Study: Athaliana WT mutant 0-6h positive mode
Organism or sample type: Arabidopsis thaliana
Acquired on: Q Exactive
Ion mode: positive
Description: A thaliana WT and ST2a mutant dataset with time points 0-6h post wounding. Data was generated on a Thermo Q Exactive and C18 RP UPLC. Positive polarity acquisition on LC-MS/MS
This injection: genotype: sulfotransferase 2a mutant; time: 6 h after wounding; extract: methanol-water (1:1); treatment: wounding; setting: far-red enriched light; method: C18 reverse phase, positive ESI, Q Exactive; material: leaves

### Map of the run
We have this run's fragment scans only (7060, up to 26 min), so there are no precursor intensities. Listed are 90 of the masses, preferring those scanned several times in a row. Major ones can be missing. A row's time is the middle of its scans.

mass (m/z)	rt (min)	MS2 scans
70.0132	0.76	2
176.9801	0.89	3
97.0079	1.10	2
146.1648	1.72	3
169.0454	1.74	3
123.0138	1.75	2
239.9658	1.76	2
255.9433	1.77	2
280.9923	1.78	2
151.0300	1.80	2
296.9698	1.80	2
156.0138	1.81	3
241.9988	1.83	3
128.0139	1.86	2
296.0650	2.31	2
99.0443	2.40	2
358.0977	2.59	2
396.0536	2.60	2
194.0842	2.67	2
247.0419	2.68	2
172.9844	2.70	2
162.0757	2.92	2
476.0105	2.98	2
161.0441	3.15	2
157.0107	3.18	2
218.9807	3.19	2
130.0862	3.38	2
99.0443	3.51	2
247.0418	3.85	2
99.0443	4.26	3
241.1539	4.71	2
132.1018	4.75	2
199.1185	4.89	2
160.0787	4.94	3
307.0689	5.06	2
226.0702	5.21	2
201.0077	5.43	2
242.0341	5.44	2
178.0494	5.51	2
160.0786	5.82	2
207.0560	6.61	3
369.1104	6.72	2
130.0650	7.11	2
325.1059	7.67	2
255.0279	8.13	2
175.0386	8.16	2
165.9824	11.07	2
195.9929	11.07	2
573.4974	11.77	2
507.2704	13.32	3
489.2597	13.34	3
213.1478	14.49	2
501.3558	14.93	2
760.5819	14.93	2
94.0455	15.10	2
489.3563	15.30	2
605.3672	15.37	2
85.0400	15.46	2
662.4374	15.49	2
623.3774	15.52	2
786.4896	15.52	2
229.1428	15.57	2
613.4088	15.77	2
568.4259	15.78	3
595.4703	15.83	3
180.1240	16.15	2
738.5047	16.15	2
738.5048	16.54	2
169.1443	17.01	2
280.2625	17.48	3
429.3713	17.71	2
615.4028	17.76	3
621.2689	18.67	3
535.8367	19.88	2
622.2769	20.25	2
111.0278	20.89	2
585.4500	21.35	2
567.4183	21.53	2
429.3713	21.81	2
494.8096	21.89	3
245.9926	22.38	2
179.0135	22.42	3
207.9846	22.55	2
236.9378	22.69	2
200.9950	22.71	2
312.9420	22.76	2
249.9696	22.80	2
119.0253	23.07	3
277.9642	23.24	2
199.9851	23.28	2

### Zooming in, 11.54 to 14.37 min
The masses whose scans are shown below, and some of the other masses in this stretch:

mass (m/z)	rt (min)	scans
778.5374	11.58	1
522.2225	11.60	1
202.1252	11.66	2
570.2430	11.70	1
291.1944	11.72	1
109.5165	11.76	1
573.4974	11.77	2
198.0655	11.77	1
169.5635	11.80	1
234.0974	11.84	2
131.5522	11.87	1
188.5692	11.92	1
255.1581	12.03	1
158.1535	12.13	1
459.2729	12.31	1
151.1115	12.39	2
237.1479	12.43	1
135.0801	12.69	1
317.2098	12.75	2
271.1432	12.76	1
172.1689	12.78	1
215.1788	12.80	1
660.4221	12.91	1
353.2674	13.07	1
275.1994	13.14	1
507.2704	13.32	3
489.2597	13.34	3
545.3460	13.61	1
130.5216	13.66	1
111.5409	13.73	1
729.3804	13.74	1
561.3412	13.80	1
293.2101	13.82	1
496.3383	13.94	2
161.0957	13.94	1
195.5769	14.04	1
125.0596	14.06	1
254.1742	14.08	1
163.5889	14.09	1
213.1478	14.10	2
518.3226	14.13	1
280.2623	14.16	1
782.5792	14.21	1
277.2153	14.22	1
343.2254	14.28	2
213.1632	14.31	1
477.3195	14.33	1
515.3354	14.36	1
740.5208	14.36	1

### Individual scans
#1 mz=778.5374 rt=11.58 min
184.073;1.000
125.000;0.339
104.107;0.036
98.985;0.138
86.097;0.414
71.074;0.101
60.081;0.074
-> Ion formula probably C42H78NNaO8P+. Another ion of the same compound would help confirm this.
Peak assignments:
86.097: C5H12N+
60.081: C3H10N+

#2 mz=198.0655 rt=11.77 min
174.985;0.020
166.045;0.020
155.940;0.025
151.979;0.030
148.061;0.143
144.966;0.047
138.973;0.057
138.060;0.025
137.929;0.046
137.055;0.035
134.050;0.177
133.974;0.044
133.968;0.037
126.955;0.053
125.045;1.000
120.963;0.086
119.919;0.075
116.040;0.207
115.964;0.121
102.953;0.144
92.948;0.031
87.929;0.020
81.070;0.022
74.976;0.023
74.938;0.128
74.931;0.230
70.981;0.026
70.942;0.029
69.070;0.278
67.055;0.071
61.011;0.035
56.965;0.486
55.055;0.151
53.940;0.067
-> Mass differences fit CH2O2 + H2O to 134.050. Low-mass fragments fit 67.055 C5H7+, 55.055 C4H7+. No confident formula. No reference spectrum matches.

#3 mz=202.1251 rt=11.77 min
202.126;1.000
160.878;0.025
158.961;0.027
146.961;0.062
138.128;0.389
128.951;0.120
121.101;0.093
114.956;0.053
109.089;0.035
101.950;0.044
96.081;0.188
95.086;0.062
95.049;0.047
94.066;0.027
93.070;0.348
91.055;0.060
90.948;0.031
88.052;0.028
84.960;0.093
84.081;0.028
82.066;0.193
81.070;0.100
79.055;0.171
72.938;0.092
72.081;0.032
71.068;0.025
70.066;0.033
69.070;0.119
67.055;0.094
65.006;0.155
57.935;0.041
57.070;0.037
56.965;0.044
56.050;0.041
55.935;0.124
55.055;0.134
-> Tentatively 9-methanesulfinylnonanenitrile, C[S+]([O-])CCCCCCCCC#N (C10H19NOS, [M+H]+). Class: Sulfoxides.
Ranked candidates for C10H19NOS [M+H]+:
9-methanesulfinylnonanenitrile, C[S+]([O-])CCCCCCCCC#N 0.66
something else 0.34
Peak assignments:
202.126: precursor
138.128: C9H16N+ (CH4OS lost)
121.101: C9H13+
96.081: C6H10N+
95.086: C7H11+
95.049: C6H7O+
94.066: C6H8N+
93.070: C7H9+
91.055: C7H7+
84.081: C5H10N+
82.066: C5H8N+
81.070: C6H9+
79.055: C6H7+
72.081: C4H10N+
70.066: C4H8N+
69.070: C5H9+
67.055: C5H7+
65.006: CH5OS+
57.070: C4H9+
56.050: C3H6N+
55.055: C4H7+

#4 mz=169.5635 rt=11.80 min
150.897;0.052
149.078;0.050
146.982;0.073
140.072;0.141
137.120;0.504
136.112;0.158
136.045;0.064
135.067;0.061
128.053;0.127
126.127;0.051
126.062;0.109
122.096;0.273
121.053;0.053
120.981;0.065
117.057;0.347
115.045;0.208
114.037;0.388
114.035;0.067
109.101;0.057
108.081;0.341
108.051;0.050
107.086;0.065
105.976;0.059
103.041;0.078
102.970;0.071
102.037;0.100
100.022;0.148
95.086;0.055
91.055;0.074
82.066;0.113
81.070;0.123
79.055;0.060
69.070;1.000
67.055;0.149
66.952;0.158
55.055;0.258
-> No confident formula. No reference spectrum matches.

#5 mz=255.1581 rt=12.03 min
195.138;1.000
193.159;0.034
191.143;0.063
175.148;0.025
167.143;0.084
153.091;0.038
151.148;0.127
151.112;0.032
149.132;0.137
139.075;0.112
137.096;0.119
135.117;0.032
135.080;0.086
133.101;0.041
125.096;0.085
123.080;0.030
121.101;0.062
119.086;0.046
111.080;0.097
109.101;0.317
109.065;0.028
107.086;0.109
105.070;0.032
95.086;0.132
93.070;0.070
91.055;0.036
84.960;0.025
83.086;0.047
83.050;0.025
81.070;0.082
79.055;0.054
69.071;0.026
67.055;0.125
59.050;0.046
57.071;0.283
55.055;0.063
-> Likely formula C14H22O4 ([M+H]+, ion C14H23O4+).
Peak assignments:
195.138: C12H19O2+ (C2H4O2 lost)
191.143: C13H19O+ (CH2O2 + H2O lost)
167.143: C11H19O+ (C3H4O3 lost)
151.148: C11H19+
149.132: C11H17+
139.075: C8H11O2+
137.096: C9H13O+
135.080: C9H11O+
133.101: C10H13+
125.096: C8H13O+
121.101: C9H13+
119.086: C9H11+
111.080: C7H11O+
109.101: C8H13+
107.086: C8H11+
95.086: C7H11+
93.070: C7H9+
83.086: C6H11+
81.070: C6H9+
79.055: C6H7+
67.055: C5H7+
59.050: C3H7O+
57.071: C4H9+
55.055: C4H7+

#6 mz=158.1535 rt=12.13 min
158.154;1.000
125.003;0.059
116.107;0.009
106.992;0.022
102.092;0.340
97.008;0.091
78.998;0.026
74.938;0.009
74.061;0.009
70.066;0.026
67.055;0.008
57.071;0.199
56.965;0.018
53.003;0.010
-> Likely formula C9H19NO ([M+H]+, ion C9H20NO+).
Peak assignments:
158.154: precursor
102.092: C5H12NO+ (C4H8 lost)
70.066: C4H8N+ (C5H12O lost)
57.071: C4H9+

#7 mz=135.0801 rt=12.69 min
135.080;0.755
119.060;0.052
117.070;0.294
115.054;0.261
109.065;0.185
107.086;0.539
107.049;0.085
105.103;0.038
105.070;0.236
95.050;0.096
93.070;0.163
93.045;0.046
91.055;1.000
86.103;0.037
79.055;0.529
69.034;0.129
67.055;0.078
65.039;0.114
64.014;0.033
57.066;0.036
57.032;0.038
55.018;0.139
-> Composition C9H11O+; not identified further.
Peak assignments:
135.080: precursor
117.070: C9H9+ (H2O lost)
109.065: C7H9O+ (C2H2 lost)
107.086: C8H11+ (CO lost)
107.049: C7H7O+ (C2H4 lost)
105.070: C8H9+ (CH2O lost)
95.050: C6H7O+ (C3H4 lost)
93.070: C7H9+ (C2H2O lost)
91.055: C7H7+ (C2H4O lost)
79.055: C6H7+ (C3H4O lost)
69.034: C4H5O+ (C5H6 lost)
67.055: C5H7+ (C4H4O lost)
65.039: C5H5+ (C4H6O lost)
55.018: C3H3O+ (C6H8 lost)

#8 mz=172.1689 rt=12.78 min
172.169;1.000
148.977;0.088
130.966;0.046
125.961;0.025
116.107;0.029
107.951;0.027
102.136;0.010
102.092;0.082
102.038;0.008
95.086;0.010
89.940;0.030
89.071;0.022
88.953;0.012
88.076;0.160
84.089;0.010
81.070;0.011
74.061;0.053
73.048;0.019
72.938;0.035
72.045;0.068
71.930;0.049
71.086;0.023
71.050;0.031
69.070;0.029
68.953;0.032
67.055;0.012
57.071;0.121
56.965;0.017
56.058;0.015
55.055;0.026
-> Likely formula C10H21NO ([M+H]+, ion C10H22NO+).
Ranked candidates for C10H21NO [M+H]+:
Decanamide, CCCCCCCCCC(N)=O 0.33
something else 0.67
Peak assignments:
172.169: precursor
116.107: C6H14NO+ (C4H8 lost)
102.092: C5H12NO+ (C5H10 lost)
95.086: C7H11+
88.076: C4H10NO+ (C6H12 lost)
81.070: C6H9+
74.061: C3H8NO+ (C7H14 lost)
72.045: C3H6NO+
71.086: C5H11+
71.050: C4H7O+
69.070: C5H9+
67.055: C5H7+
57.071: C4H9+
55.055: C4H7+

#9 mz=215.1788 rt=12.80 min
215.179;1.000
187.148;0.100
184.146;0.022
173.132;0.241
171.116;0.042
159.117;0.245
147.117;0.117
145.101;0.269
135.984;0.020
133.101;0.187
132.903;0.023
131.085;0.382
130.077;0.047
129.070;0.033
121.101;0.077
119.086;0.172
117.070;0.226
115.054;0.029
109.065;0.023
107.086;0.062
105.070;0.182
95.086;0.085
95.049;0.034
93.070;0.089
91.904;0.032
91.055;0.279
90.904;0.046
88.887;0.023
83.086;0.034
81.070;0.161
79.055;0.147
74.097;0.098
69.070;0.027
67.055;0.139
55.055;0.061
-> Composition C16H23+; not identified further.
Peak assignments:
215.179: precursor
187.148: C14H19+ (C2H4 lost)
173.132: C13H17+ (C3H6 lost)
171.116: C13H15+ (C3H8 lost)
159.117: C12H15+ (C4H8 lost)
147.117: C11H15+ (C5H8 lost)
145.101: C11H13+ (C5H10 lost)
133.101: C10H13+ (C6H10 lost)
131.085: C10H11+ (C6H12 lost)
130.077: C10H10+•
129.070: C10H9+ (C6H14 lost)
121.101: C9H13+ (C7H10 lost)
119.086: C9H11+ (C7H12 lost)
117.070: C9H9+ (C7H14 lost)
115.054: C9H7+
107.086: C8H11+
105.070: C8H9+
95.086: C7H11+
93.070: C7H9+
91.055: C7H7+
83.086: C6H11+
81.070: C6H9+
79.055: C6H7+
69.070: C5H9+
67.055: C5H7+
55.055: C4H7+

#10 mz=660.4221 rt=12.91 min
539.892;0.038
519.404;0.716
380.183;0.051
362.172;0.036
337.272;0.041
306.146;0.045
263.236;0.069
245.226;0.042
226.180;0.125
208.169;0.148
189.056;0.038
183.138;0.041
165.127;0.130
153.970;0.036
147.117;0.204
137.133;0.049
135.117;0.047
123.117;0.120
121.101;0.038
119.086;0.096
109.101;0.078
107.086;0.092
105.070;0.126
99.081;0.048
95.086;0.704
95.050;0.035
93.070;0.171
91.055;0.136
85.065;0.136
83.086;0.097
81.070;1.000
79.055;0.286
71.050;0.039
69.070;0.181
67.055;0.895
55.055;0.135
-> Ion formula probably C34H63NO9P+.
Peak assignments:
519.404: C32H55O5+
380.183: C16H31NO7P+
306.146: C13H25NO5P+
226.180: C13H24NO2+
208.169: C13H22NO+
183.138: C11H19O2+
165.127: C11H17O+
147.117: C11H15+
137.133: C10H17+
135.117: C10H15+
123.117: C9H15+
119.086: C9H11+
109.101: C8H13+
107.086: C8H11+
105.070: C8H9+
99.081: C6H11O+
95.086: C7H11+
93.070: C7H9+
91.055: C7H7+
85.065: C5H9O+
83.086: C6H11+
81.070: C6H9+
79.055: C6H7+
69.070: C5H9+
67.055: C5H7+
55.055: C4H7+

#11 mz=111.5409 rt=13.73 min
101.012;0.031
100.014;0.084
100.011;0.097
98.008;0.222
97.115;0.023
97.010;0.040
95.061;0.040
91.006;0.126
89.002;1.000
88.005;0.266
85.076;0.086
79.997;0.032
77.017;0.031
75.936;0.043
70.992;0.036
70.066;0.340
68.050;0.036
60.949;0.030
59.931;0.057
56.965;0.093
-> No confident formula. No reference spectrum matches.

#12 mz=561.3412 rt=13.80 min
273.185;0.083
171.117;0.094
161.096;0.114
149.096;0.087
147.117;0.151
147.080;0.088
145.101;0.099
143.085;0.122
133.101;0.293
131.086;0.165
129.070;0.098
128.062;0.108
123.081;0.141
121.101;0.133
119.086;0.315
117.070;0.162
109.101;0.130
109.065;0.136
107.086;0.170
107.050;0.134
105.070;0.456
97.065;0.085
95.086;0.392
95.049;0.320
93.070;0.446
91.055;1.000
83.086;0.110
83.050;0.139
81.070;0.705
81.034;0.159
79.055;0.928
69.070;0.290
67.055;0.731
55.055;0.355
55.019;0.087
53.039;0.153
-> Composition C32H49O8+; not identified further.
Peak assignments:
273.185: C18H25O2+
171.117: C13H15+
161.096: C11H13O+
149.096: C10H13O+
147.117: C11H15+
147.080: C10H11O+
145.101: C11H13+
143.085: C11H11+
133.101: C10H13+
131.086: C10H11+
129.070: C10H9+
128.062: C10H8+•
123.081: C8H11O+
121.101: C9H13+
119.086: C9H11+
117.070: C9H9+
109.101: C8H13+
109.065: C7H9O+
107.086: C8H11+
107.050: C7H7O+
105.070: C8H9+
97.065: C6H9O+
95.086: C7H11+
95.049: C6H7O+
93.070: C7H9+
91.055: C7H7+
83.086: C6H11+
83.050: C5H7O+
81.070: C6H9+
81.034: C5H5O+
79.055: C6H7+
69.070: C5H9+
67.055: C5H7+
55.055: C4H7+
55.019: C3H3O+
53.039: C4H5+

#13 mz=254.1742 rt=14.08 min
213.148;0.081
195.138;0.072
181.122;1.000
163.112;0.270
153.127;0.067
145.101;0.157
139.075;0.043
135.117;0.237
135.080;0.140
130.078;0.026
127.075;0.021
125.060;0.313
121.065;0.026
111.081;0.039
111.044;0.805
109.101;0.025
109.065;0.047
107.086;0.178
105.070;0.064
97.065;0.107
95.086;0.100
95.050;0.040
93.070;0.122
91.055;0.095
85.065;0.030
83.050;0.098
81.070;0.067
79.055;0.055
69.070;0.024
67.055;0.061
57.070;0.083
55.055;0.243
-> Composition C14H24NO3+; not identified further. Another ion of the same compound would help confirm this.
Peak assignments:
213.148: C12H21O3+ (C2H3N lost)
195.138: C12H19O2+ (C2H5NO lost)
181.122: C11H17O2+ (C3H7NO lost)
163.112: C11H15O+ (C3H9NO2 lost)
153.127: C10H17O+
145.101: C11H13+
139.075: C8H11O2+
135.117: C10H15+
135.080: C9H11O+
125.060: C7H9O2+
111.044: C6H7O2+
109.065: C7H9O+
107.086: C8H11+
105.070: C8H9+
97.065: C6H9O+
95.086: C7H11+
93.070: C7H9+
91.055: C7H7+
83.050: C5H7O+
81.070: C6H9+
79.055: C6H7+
67.055: C5H7+
57.070: C4H9+
55.055: C4H7+

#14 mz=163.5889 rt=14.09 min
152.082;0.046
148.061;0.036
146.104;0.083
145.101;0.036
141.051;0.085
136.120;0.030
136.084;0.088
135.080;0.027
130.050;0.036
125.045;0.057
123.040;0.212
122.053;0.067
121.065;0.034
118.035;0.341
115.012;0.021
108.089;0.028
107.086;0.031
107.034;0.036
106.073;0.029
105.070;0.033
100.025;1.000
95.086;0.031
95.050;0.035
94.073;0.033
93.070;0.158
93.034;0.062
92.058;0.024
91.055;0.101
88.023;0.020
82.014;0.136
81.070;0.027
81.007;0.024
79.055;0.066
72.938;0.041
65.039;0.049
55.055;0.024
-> No confident formula. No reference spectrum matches.

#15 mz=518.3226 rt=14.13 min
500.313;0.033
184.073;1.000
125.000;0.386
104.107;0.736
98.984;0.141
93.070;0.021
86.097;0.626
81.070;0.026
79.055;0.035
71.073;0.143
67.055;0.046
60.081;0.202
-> Composition C24H50NNaO7P+; not identified further. Class: Glycerophospholipids. Another ion of the same compound would help confirm this.
Peak assignments:
104.107: C5H14NO+
86.097: C5H12N+
67.055: C5H7+
60.081: C3H10N+

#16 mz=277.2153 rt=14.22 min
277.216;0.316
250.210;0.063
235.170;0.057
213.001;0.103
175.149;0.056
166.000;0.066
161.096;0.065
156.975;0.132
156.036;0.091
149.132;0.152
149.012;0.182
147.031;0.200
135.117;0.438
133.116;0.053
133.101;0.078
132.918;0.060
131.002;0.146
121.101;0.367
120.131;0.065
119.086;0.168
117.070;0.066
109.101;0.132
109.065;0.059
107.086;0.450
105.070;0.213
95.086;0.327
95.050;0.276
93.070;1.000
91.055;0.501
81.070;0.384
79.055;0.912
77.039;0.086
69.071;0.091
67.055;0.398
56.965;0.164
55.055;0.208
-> Composition C18H29O2+; not identified further. Class: Fatty Acyls.
Peak assignments:
277.216: precursor
235.170: C15H23O2+ (C3H6 lost)
175.149: C13H19+
161.096: C11H13O+
149.132: C11H17+
135.117: C10H15+
133.101: C10H13+
121.101: C9H13+
119.086: C9H11+
117.070: C9H9+
109.101: C8H13+
109.065: C7H9O+
107.086: C8H11+
105.070: C8H9+
95.086: C7H11+
95.050: C6H7O+
93.070: C7H9+
91.055: C7H7+
81.070: C6H9+
79.055: C6H7+
77.039: C6H5+
69.071: C5H9+
67.055: C5H7+
55.055: C4H7+

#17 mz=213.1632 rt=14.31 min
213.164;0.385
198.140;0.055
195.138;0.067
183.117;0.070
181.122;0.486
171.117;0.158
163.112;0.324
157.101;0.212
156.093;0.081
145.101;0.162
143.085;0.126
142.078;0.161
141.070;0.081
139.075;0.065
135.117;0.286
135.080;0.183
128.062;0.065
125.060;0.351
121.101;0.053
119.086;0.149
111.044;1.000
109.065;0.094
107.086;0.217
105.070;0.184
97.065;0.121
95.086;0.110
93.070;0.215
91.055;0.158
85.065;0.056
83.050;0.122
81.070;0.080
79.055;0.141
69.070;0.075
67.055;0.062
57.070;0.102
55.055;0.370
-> Ion formula probably C16H21+. This spectrum alone may not be enough to confirm it.
Peak assignments:
213.164: precursor
183.117: C14H15+ (C2H6 lost)
171.117: C13H15+ (C3H6 lost)
157.101: C12H13+ (C4H8 lost)
145.101: C11H13+ (C5H8 lost)
143.085: C11H11+ (C5H10 lost)
142.078: C11H10+•
141.070: C11H9+ (C5H12 lost)
135.117: C10H15+ (C6H6 lost)
121.101: C9H13+ (C7H8 lost)
119.086: C9H11+ (C7H10 lost)
107.086: C8H11+
105.070: C8H9+
95.086: C7H11+
93.070: C7H9+
91.055: C7H7+
81.070: C6H9+
79.055: C6H7+
69.070: C5H9+
67.055: C5H7+
57.070: C4H9+
55.055: C4H7+

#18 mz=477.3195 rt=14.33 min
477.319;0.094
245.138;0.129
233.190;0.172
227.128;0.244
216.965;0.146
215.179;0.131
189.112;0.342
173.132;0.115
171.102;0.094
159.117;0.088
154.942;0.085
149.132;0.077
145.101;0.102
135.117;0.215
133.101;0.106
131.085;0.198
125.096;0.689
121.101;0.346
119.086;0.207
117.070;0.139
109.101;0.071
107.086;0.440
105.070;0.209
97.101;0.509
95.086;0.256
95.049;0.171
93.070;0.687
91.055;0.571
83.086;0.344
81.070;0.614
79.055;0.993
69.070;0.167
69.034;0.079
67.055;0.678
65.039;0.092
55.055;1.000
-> Composition C28H45O6+; not identified further.
Peak assignments:
477.319: precursor
245.138: C12H21O5+
233.190: C16H25O+
227.128: C12H19O4+
215.179: C16H23+
189.112: C9H17O4+
173.132: C13H17+
171.102: C9H15O3+
159.117: C12H15+
149.132: C11H17+
145.101: C11H13+
135.117: C10H15+
133.101: C10H13+
131.085: C10H11+
125.096: C8H13O+
121.101: C9H13+
119.086: C9H11+
117.070: C9H9+
109.101: C8H13+
107.086: C8H11+
105.070: C8H9+
97.101: C7H13+
95.086: C7H11+
95.049: C6H7O+
93.070: C7H9+
91.055: C7H7+
83.086: C6H11+
81.070: C6H9+
79.055: C6H7+
69.070: C5H9+
69.034: C4H5O+
67.055: C5H7+
65.039: C5H5+
55.055: C4H7+

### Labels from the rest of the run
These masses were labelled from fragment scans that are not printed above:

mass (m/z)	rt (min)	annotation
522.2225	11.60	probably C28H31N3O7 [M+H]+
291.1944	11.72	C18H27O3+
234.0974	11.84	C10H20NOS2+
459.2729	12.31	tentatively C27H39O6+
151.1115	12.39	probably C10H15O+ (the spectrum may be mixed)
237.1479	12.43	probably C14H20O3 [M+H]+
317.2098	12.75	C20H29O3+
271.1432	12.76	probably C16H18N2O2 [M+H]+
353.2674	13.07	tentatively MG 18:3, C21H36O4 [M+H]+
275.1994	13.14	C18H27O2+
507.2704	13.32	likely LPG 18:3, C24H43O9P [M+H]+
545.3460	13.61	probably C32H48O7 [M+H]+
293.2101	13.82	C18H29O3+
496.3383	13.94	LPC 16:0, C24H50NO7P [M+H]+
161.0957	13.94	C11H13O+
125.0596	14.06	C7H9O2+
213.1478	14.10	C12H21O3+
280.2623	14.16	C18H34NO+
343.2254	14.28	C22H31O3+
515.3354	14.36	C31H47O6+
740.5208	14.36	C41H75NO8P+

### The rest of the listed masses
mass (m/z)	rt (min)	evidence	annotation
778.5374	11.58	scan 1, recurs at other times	tentatively C42H78NNaO8P+ (perhaps background, or a peak's tail)
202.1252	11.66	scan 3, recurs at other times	tentatively 9-methanesulfinylnonanenitrile, C10H19NOS [M+H]+ (perhaps background, or a peak's tail)
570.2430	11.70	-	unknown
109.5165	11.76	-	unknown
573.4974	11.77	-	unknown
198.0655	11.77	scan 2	unknown
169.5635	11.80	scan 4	unknown
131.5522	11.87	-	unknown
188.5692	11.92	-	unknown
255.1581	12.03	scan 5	probably C14H22O4 [M+H]+
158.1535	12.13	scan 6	probably C9H19NO [M+H]+
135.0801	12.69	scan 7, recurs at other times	C9H11O+ (perhaps background, or a peak's tail)
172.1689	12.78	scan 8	probably C10H21NO [M+H]+
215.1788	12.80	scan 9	C16H23+
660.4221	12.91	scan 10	tentatively C34H63NO9P+
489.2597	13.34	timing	probably [M+H-H2O]+ of the molecule that gives 507.2704 (likely LPG 18:3)
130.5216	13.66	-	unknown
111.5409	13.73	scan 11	unknown
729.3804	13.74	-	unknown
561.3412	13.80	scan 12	C32H49O8+
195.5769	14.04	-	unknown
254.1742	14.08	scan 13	probably C14H24NO3+
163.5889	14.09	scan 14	unknown
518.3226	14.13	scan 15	probably C24H50NNaO7P+
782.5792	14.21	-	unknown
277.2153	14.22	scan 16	C18H29O2+
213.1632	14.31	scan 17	tentatively C16H21+
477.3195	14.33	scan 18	C28H45O6+

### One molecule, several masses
- At 13.32 min, 2 masses probably come from one molecule, likely LPG 18:3 (C24H43O9P): 507.2704 [M+H]+ and 489.2597 [M+H-H2O]+.